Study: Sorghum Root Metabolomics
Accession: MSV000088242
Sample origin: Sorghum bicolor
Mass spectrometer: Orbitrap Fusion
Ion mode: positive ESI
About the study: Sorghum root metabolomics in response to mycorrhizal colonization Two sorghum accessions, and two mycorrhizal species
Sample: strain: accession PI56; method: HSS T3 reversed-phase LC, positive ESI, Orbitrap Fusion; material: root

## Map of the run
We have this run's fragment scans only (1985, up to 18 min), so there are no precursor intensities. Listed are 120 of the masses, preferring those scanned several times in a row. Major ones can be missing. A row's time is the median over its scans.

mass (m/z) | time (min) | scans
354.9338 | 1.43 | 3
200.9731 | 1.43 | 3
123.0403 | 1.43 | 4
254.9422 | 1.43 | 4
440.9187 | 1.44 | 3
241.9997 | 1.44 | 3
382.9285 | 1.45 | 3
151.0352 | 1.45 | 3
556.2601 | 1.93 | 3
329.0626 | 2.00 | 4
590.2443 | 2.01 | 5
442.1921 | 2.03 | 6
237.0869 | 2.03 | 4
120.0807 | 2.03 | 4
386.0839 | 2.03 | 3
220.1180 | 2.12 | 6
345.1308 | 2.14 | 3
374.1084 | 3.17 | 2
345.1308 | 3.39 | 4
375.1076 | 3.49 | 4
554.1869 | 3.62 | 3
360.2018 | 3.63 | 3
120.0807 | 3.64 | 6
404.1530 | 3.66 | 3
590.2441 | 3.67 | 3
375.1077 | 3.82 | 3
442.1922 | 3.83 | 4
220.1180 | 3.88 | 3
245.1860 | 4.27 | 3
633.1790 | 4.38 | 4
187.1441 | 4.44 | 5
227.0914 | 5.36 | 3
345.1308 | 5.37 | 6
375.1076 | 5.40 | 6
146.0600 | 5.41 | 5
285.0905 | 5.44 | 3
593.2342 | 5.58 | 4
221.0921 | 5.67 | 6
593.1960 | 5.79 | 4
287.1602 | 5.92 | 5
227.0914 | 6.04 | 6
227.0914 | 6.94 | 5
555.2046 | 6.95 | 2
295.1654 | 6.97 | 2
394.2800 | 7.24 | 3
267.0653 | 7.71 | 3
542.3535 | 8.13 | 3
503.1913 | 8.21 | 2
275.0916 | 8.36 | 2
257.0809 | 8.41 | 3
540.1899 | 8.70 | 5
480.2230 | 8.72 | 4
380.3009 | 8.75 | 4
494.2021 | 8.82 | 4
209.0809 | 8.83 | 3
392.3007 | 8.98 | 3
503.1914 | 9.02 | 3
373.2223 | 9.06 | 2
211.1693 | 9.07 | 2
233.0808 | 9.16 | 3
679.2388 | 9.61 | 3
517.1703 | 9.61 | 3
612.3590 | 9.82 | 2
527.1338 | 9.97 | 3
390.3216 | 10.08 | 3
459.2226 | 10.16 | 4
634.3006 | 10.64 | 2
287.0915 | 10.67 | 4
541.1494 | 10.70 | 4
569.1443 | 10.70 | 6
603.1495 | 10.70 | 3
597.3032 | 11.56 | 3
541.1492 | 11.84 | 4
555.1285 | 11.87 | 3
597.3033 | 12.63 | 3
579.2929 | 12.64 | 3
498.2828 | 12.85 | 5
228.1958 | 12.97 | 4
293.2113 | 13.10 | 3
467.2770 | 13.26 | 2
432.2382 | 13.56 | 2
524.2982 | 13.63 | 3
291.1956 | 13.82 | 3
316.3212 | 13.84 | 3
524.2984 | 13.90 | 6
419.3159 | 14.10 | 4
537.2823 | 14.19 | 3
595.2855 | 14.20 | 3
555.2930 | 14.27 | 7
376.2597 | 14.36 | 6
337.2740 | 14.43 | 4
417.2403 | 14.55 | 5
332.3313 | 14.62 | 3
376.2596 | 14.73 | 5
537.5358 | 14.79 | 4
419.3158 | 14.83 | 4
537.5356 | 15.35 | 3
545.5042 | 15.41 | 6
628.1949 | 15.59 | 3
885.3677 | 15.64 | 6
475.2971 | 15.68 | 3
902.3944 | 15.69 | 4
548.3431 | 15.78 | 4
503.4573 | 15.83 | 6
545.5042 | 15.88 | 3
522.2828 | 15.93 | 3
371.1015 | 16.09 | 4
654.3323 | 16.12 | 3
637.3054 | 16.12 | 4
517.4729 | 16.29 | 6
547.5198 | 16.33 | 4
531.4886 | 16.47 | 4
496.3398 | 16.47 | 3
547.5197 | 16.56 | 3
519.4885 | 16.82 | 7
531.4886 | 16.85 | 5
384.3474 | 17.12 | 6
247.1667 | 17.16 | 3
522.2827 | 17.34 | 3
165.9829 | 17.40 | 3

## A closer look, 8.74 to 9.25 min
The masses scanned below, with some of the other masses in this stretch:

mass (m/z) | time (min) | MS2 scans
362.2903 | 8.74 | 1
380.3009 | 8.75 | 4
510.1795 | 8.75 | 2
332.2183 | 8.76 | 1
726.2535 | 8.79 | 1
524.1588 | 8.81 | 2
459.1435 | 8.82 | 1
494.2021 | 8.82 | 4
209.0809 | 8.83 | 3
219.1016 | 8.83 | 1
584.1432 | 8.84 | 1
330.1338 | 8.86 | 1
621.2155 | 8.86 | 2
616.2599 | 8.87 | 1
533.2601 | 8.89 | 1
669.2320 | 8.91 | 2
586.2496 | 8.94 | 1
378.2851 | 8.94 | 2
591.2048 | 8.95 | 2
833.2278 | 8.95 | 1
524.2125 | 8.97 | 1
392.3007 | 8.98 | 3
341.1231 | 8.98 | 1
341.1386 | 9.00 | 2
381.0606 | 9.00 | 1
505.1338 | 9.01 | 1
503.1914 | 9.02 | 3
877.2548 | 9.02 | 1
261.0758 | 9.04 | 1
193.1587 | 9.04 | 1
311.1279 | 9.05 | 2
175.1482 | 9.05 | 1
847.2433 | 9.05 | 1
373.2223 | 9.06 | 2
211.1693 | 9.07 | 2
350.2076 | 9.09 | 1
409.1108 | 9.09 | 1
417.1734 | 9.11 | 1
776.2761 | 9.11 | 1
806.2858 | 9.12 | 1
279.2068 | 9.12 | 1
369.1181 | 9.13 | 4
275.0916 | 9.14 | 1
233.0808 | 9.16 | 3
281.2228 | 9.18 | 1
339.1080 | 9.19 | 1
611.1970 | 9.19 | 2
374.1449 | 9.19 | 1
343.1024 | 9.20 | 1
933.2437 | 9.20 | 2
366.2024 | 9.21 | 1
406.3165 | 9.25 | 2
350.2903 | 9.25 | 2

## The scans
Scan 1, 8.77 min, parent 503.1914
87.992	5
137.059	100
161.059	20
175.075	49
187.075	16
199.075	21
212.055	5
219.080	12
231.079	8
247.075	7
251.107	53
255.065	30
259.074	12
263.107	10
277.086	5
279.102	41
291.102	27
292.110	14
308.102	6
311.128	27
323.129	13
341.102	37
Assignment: The ion is C26H31O10+.
Peak assignments:
  137.059 C8H9O2+
  161.059 C10H9O2+
  175.075 C11H11O2+
  187.075 C12H11O2+
  199.075 C13H11O2+
  219.080 C16H11O+
  231.079 C17H11O+
  247.075 C17H11O2+
  251.107 C17H15O2+
  255.065 C15H11O4+
  259.074 C18H11O2+
  263.107 C18H15O2+
  277.086 C18H13O3+
  279.102 C18H15O3+
  341.102 C19H17O6+

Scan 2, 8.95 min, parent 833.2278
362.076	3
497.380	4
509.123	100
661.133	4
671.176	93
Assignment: Best ion formula, uncertain: C42H41O18+. This scan alone may not settle the call.

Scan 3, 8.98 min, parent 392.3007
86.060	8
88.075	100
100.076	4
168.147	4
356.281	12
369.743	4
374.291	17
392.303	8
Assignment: Likely formula C20H41NO6 ([M+H]+, ion C20H42NO6+).
Peak assignments:
  86.060 C4H8NO+
  88.075 C4H10NO+
  100.076 C5H10NO+
  392.303 C20H42NO6+ (precursor)

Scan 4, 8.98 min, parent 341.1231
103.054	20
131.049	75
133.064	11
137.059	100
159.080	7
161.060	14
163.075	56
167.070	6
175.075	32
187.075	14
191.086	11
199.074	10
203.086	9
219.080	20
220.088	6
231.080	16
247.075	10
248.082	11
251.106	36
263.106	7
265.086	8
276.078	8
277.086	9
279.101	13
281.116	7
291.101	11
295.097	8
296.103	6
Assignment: Best ion formula, uncertain: C16H21O8+.
Peak assignments:
  103.054 C8H7+
  131.049 C9H7O+
  133.064 C9H9O+
  137.059 C8H9O2+
  159.080 C11H11O+
  161.060 C10H9O2+
  163.075 C10H11O2+
  167.070 C9H11O3+
  175.075 C11H11O2+
  187.075 C12H11O2+
  191.086 C15H11+
  199.074 C13H11O2+

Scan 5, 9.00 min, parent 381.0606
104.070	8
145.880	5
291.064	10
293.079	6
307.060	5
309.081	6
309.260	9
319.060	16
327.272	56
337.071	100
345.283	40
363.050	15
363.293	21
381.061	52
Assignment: Mass differences fit CO2 to 337.071. By mass alone: 104.070 C4H10NO2+.

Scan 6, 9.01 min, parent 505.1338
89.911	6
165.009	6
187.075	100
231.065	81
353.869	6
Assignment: Ranked ion formulas (unconfirmed): C24H25O12+, score 0.82. If right, neutral C24H24O12, [M+H]+. If C24H25O12+: fragments: 231.065 C13H11O4+, 187.075 C12H11O2+.

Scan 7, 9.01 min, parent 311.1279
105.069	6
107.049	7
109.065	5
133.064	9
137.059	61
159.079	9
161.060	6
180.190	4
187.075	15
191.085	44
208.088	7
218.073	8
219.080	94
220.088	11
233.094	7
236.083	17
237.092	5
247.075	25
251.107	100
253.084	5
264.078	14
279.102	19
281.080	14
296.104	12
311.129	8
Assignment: The ion is C19H19O4+.
Peak assignments:
  105.069 C8H9+
  107.049 C7H7O+
  109.065 C7H9O+
  133.064 C9H9O+
  137.059 C8H9O2+
  159.079 C11H11O+
  161.060 C10H9O2+
  187.075 C12H11O2+
  191.085 C15H11+
  219.080 C16H11O+ loss of C3H8O3
  220.088 C16H12O+•
  233.094 C17H13O+ loss of C2H6O3
  236.083 C16H12O2+•
  247.075 C17H11O2+
  251.107 C17H15O2+ loss of C2H4O2
  281.080 C17H13O4+ loss of C2H6
  296.104 C18H16O4+•
  311.129 C19H19O4+ (precursor)

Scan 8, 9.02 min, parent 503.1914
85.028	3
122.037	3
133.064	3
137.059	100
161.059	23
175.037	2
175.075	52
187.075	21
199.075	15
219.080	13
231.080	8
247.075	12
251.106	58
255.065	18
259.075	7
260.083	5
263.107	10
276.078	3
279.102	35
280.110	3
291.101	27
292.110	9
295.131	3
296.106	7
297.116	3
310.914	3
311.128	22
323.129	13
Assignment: The ion is C26H31O10+.
Peak assignments:
  137.059 C8H9O2+
  161.059 C10H9O2+
  175.075 C11H11O2+
  187.075 C12H11O2+
  199.075 C13H11O2+
  219.080 C16H11O+
  231.080 C17H11O+
  247.075 C17H11O2+
  251.106 C17H15O2+
  255.065 C15H11O4+
  259.075 C18H11O2+
  279.102 C18H15O3+
  291.101 C19H15O3+

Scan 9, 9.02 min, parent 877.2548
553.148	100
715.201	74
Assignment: Mass differences fit C6H10O5 to 715.201, C12H20O10 to 553.148.

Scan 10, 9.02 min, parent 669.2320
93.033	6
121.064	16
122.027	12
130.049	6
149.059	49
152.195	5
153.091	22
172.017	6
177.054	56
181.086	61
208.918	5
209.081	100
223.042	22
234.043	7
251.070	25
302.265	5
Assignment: By mass alone: 153.091 C9H13O2+, 130.049 C5H8NO3+, 121.064 C8H9O+, 93.033 C6H5O+.

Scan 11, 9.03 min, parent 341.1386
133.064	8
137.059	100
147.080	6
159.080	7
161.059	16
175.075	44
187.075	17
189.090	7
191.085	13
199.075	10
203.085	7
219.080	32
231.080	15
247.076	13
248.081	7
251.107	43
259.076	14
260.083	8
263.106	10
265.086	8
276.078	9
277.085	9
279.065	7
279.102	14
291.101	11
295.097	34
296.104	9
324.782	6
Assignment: The ion is C20H21O5+.
Possible structures for C20H22O6 [M+H-H2O]+ (probability):
  Dehydrodiconiferyl alcohol, COc1cc(C2Oc3c(OC)cc(C=CCO)cc3C2CO)ccc1O: 9%
  COc1cc(C2Oc3cc(C=CCO)cc(OC)c3C2CO)ccc1O: 3%
  other: 88%
Peak assignments:
  133.064 C9H9O+
  137.059 C8H9O2+
  147.080 C10H11O+
  159.080 C11H11O+
  161.059 C10H9O2+
  175.075 C11H11O2+
  187.075 C12H11O2+
  189.090 C12H13O2+
  191.085 C15H11+
  199.075 C13H11O2+
  203.085 C16H11+
  219.080 C16H11O+
  231.080 C17H11O+
  251.107 C17H15O2+ loss of C3H6O3
  259.076 C18H11O2+
  263.106 C18H15O2+ loss of C2H6O3
  265.086 C17H13O3+ loss of C3H8O2
  277.085 C18H13O3+
  291.101 C19H15O3+
  295.097 C18H15O4+ loss of C2H6O

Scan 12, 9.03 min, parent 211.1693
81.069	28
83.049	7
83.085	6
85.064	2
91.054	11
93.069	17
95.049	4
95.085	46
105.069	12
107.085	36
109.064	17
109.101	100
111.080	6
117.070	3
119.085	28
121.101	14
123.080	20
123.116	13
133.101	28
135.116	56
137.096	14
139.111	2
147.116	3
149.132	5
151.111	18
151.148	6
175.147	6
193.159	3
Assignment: The ion is C13H23O2+.
Peak assignments:
  81.069 C6H9+
  83.049 C5H7O+
  83.085 C6H11+
  91.054 C7H7+
  93.069 C7H9+
  95.049 C6H7O+
  95.085 C7H11+
  105.069 C8H9+
  107.085 C8H11+
  109.064 C7H9O+
  109.101 C8H13+
  111.080 C7H11O+
  121.101 C9H13+ loss of C4H10O2
  123.080 C8H11O+ loss of C5H12O
  123.116 C9H15+ loss of C4H8O2
  133.101 C10H13+
  135.116 C10H15+ loss of C3H8O2
  137.096 C9H13O+ loss of C4H10O
  149.132 C11H17+ loss of C2H6O2
  151.111 C10H15O+ loss of C3H8O
  151.148 C11H19+ loss of C2H4O2
  175.147 C13H19+ loss of 2 H2O

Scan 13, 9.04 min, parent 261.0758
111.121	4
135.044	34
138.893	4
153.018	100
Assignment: Likely formula C14H12O5 ([M+H]+, ion C14H13O5+). Likely class: Benzene and substituted derivatives.
Possible structures for C14H12O5 [M+H]+ (probability):
  (3-methoxyphenyl)-(2,4,6-trihydroxyphenyl)methanone, COc1cccc(C(=O)c2c(O)cc(O)cc2O)c1: 16%
  (4-methoxyphenyl)-(2,4,6-trihydroxyphenyl)methanone, COc1ccc(C(=O)c2c(O)cc(O)cc2O)cc1: 4%
  other: 80%
Peak assignments:
  135.044 C8H7O2+
  153.018 C7H5O4+

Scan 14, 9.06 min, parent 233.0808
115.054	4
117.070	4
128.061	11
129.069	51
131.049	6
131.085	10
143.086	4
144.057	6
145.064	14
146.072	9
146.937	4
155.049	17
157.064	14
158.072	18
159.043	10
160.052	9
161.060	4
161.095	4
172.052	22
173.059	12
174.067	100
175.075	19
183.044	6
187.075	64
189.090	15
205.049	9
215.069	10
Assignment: The ion is C13H13O4+.
Peak assignments:
  115.054 C9H7+
  117.070 C9H9+
  128.061 C10H8+•
  129.069 C10H9+
  131.049 C9H7O+
  131.085 C10H11+
  143.086 C11H11+ loss of C2H2O4
  145.064 C10H9O+ loss of C3H4O3
  155.049 C11H7O+ loss of C2H6O3
  157.064 C11H9O+ loss of C2H4O3
  158.072 C11H10O+•
  159.043 C10H7O2+ loss of C3H6O2
  161.095 C11H13O+ loss of C2O3
  172.052 C11H8O2+•
  173.059 C11H9O2+ loss of C2H4O2
  174.067 C11H10O2+•
  175.075 C11H11O2+ loss of C2H2O2
  183.044 C12H7O2+
  187.075 C12H11O2+ loss of CH2O2
  189.090 C12H13O2+ loss of CO2
  205.049 C11H9O4+ loss of C2H4
  215.069 C13H11O3+ loss of H2O

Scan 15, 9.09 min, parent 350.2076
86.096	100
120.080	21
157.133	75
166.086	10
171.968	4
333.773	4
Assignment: Likely Ile-Ala-Phe, CCC(C)C(N)C(=O)NC(C)C(=O)NC(Cc1ccccc1)C(=O)O or a close isomer (C18H27N3O4, [M+H]+). Likely class: Polypeptides.
Peak assignments:
  86.096 C5H12N+
  120.080 C8H10N+
  157.133 C8H17N2O+
  166.086 C9H12NO2+

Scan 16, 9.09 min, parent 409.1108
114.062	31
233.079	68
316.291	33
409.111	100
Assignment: The ion is C17H22NaO10+. This ion alone may not settle the call.

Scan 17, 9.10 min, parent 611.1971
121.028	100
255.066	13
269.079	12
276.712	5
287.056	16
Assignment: The ion is C28H35O15+.
Peak assignments:
  121.028 C7H5O2+
  269.079 C16H13O4+

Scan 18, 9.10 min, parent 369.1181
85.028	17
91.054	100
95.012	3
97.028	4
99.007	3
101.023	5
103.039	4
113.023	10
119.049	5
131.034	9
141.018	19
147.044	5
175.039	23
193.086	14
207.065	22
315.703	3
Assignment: The ion is C17H21O9+.
Peak assignments:
  85.028 C4H5O2+
  91.054 C7H7+
  97.028 C5H5O2+
  101.023 C4H5O3+
  103.039 C4H7O3+
  113.023 C5H5O3+
  119.049 C8H7O+
  131.034 C5H7O4+
  141.018 C6H5O4+
  147.044 C9H7O2+
  175.039 C10H7O3+
  193.086 C11H13O3+
  207.065 C11H11O4+

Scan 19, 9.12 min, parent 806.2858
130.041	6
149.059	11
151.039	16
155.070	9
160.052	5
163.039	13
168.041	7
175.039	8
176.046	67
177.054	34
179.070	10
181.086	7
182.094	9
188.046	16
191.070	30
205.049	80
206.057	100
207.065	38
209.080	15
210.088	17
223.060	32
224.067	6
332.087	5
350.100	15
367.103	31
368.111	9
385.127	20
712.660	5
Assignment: Best ion formula, uncertain: C38H48NO18+.
Peak assignments:
  149.059 C9H9O2+
  151.039 C8H7O3+
  155.070 C8H11O3+
  163.039 C9H7O3+
  175.039 C10H7O3+
  176.046 C10H8O3+•
  177.054 C10H9O3+
  179.070 C10H11O3+
  181.086 C10H13O3+
  188.046 C11H8O3+•
  191.070 C11H11O3+
  205.049 C11H9O4+
  206.057 C11H10O4+•
  207.065 C11H11O4+
  209.080 C11H13O4+
  210.088 C11H14O4+•
  223.060 C11H11O5+
  368.111 C20H18NO6+
  385.127 C21H21O7+

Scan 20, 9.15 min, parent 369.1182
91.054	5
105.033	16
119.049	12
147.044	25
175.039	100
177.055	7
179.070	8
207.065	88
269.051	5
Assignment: The ion is C17H21O9+. Likely class: Cinnamic acids and derivatives.
Peak assignments:
  91.054 C7H7+
  105.033 C7H5O+
  119.049 C8H7O+
  147.044 C9H7O2+
  175.039 C10H7O3+
  177.055 C10H9O3+
  179.070 C10H11O3+
  207.065 C11H11O4+

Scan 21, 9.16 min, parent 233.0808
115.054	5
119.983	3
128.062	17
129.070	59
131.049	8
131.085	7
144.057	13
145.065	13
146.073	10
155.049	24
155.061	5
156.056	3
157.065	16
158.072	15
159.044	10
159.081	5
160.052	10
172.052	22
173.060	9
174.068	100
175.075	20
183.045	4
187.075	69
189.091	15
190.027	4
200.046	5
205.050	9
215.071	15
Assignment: The ion is C13H13O4+. Possibly formed in the source.
Peak assignments:
  115.054 C9H7+
  128.062 C10H8+•
  129.070 C10H9+
  131.049 C9H7O+
  131.085 C10H11+
  144.057 C10H8O+•
  145.065 C10H9O+ loss of C3H4O3
  155.049 C11H7O+ loss of C2H6O3
  157.065 C11H9O+ loss of C2H4O3
  158.072 C11H10O+•
  159.044 C10H7O2+ loss of C3H6O2
  159.081 C11H11O+ loss of C2H2O3
  160.052 C10H8O2+•
  172.052 C11H8O2+•
  173.060 C11H9O2+ loss of C2H4O2
  174.068 C11H10O2+•
  175.075 C11H11O2+ loss of C2H2O2
  187.075 C12H11O2+ loss of CH2O2
  189.091 C12H13O2+ loss of CO2

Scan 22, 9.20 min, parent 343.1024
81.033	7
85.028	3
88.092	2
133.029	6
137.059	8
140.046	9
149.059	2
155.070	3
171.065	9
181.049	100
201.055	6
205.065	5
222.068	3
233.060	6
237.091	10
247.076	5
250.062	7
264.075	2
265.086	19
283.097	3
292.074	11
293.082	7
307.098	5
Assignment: Best ion formula, uncertain: C15H19O9+.
Peak assignments:
  81.033 C5H5O+
  133.029 C8H5O2+
  137.059 C8H9O2+
  171.065 C8H11O4+
  181.049 C9H9O4+
  201.055 C12H9O3+

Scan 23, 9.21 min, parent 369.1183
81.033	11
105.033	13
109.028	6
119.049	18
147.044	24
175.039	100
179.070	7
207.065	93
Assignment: The ion is C17H21O9+. Likely class: Cinnamic acids and derivatives.
Peak assignments:
  81.033 C5H5O+
  105.033 C7H5O+
  109.028 C6H5O2+
  119.049 C8H7O+
  147.044 C9H7O2+
  175.039 C10H7O3+
  179.070 C10H11O3+
  207.065 C11H11O4+

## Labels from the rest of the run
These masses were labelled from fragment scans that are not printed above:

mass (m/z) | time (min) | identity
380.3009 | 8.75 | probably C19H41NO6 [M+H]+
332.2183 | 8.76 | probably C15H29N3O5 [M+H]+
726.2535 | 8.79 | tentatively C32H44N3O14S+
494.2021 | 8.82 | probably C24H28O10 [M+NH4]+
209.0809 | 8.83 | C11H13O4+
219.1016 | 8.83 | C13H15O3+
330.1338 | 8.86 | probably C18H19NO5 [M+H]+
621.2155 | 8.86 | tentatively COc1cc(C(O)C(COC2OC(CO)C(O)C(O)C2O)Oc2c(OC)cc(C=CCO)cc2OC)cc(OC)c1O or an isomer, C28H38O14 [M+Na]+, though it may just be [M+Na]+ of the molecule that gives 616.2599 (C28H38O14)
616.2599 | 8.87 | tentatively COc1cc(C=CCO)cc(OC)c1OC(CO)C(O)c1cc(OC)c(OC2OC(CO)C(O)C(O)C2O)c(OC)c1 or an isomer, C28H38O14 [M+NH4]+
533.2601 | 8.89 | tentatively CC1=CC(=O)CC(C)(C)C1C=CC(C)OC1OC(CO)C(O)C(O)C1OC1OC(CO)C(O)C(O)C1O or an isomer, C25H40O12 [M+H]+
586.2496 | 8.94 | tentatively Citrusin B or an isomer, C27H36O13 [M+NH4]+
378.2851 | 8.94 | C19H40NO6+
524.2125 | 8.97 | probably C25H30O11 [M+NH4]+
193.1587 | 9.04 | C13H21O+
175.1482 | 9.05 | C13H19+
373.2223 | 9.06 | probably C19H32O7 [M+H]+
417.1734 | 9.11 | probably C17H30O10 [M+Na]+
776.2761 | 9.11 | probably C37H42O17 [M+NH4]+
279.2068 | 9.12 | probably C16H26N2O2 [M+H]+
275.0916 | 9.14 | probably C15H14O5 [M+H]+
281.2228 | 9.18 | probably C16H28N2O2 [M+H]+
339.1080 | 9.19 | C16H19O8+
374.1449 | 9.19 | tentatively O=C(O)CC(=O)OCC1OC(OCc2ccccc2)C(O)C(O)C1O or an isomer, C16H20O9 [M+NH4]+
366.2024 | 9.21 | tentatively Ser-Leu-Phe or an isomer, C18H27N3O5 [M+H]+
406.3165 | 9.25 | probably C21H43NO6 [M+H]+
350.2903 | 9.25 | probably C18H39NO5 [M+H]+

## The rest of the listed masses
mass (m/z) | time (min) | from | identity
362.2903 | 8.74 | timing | probably [M+H-H2O]+ of the molecule that gives 380.3009 (C19H41NO6)
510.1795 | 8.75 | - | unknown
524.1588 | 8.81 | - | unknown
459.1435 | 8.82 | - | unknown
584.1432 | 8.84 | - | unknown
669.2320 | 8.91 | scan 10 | unknown
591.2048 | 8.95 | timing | probably [M+Na]+ of the molecule that gives 586.2496 (tentatively Citrusin B or an isomer)
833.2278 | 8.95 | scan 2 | tentatively C42H41O18+
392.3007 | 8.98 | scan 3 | probably C20H41NO6 [M+H]+
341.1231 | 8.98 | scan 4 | tentatively C16H21O8+
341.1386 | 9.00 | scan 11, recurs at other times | C20H21O5+ (perhaps background, or a peak's tail)
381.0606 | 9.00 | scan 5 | unknown
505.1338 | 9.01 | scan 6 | unknown
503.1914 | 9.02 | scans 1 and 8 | C26H31O10+
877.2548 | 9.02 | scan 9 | unknown
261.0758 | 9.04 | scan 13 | probably C14H12O5 [M+H]+
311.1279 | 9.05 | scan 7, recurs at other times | C19H19O4+ (perhaps background, or a peak's tail)
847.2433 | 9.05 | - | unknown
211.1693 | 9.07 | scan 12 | C13H23O2+
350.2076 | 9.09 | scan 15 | likely Ile-Ala-Phe or an isomer, C18H27N3O4 [M+H]+
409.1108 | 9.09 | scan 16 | probably C17H22NaO10+
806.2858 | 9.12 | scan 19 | tentatively C38H48NO18+
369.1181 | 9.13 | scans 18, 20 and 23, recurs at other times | C17H21O9+ (perhaps background, or a peak's tail)
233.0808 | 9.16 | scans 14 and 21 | C13H13O4+
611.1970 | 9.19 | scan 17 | C28H35O15+
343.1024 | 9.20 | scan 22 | tentatively C15H19O9+
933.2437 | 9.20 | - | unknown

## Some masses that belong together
- At 8.75 min, 2 masses probably come from one molecule, C19H41NO6: 380.3009 [M+H]+ and 362.2903 [M+H-H2O]+.
- At 8.94 min, 2 masses probably come from one molecule, tentatively Citrusin B or an isomer (C27H36O13): 586.2496 [M+NH4]+ and 591.2048 [M+Na]+.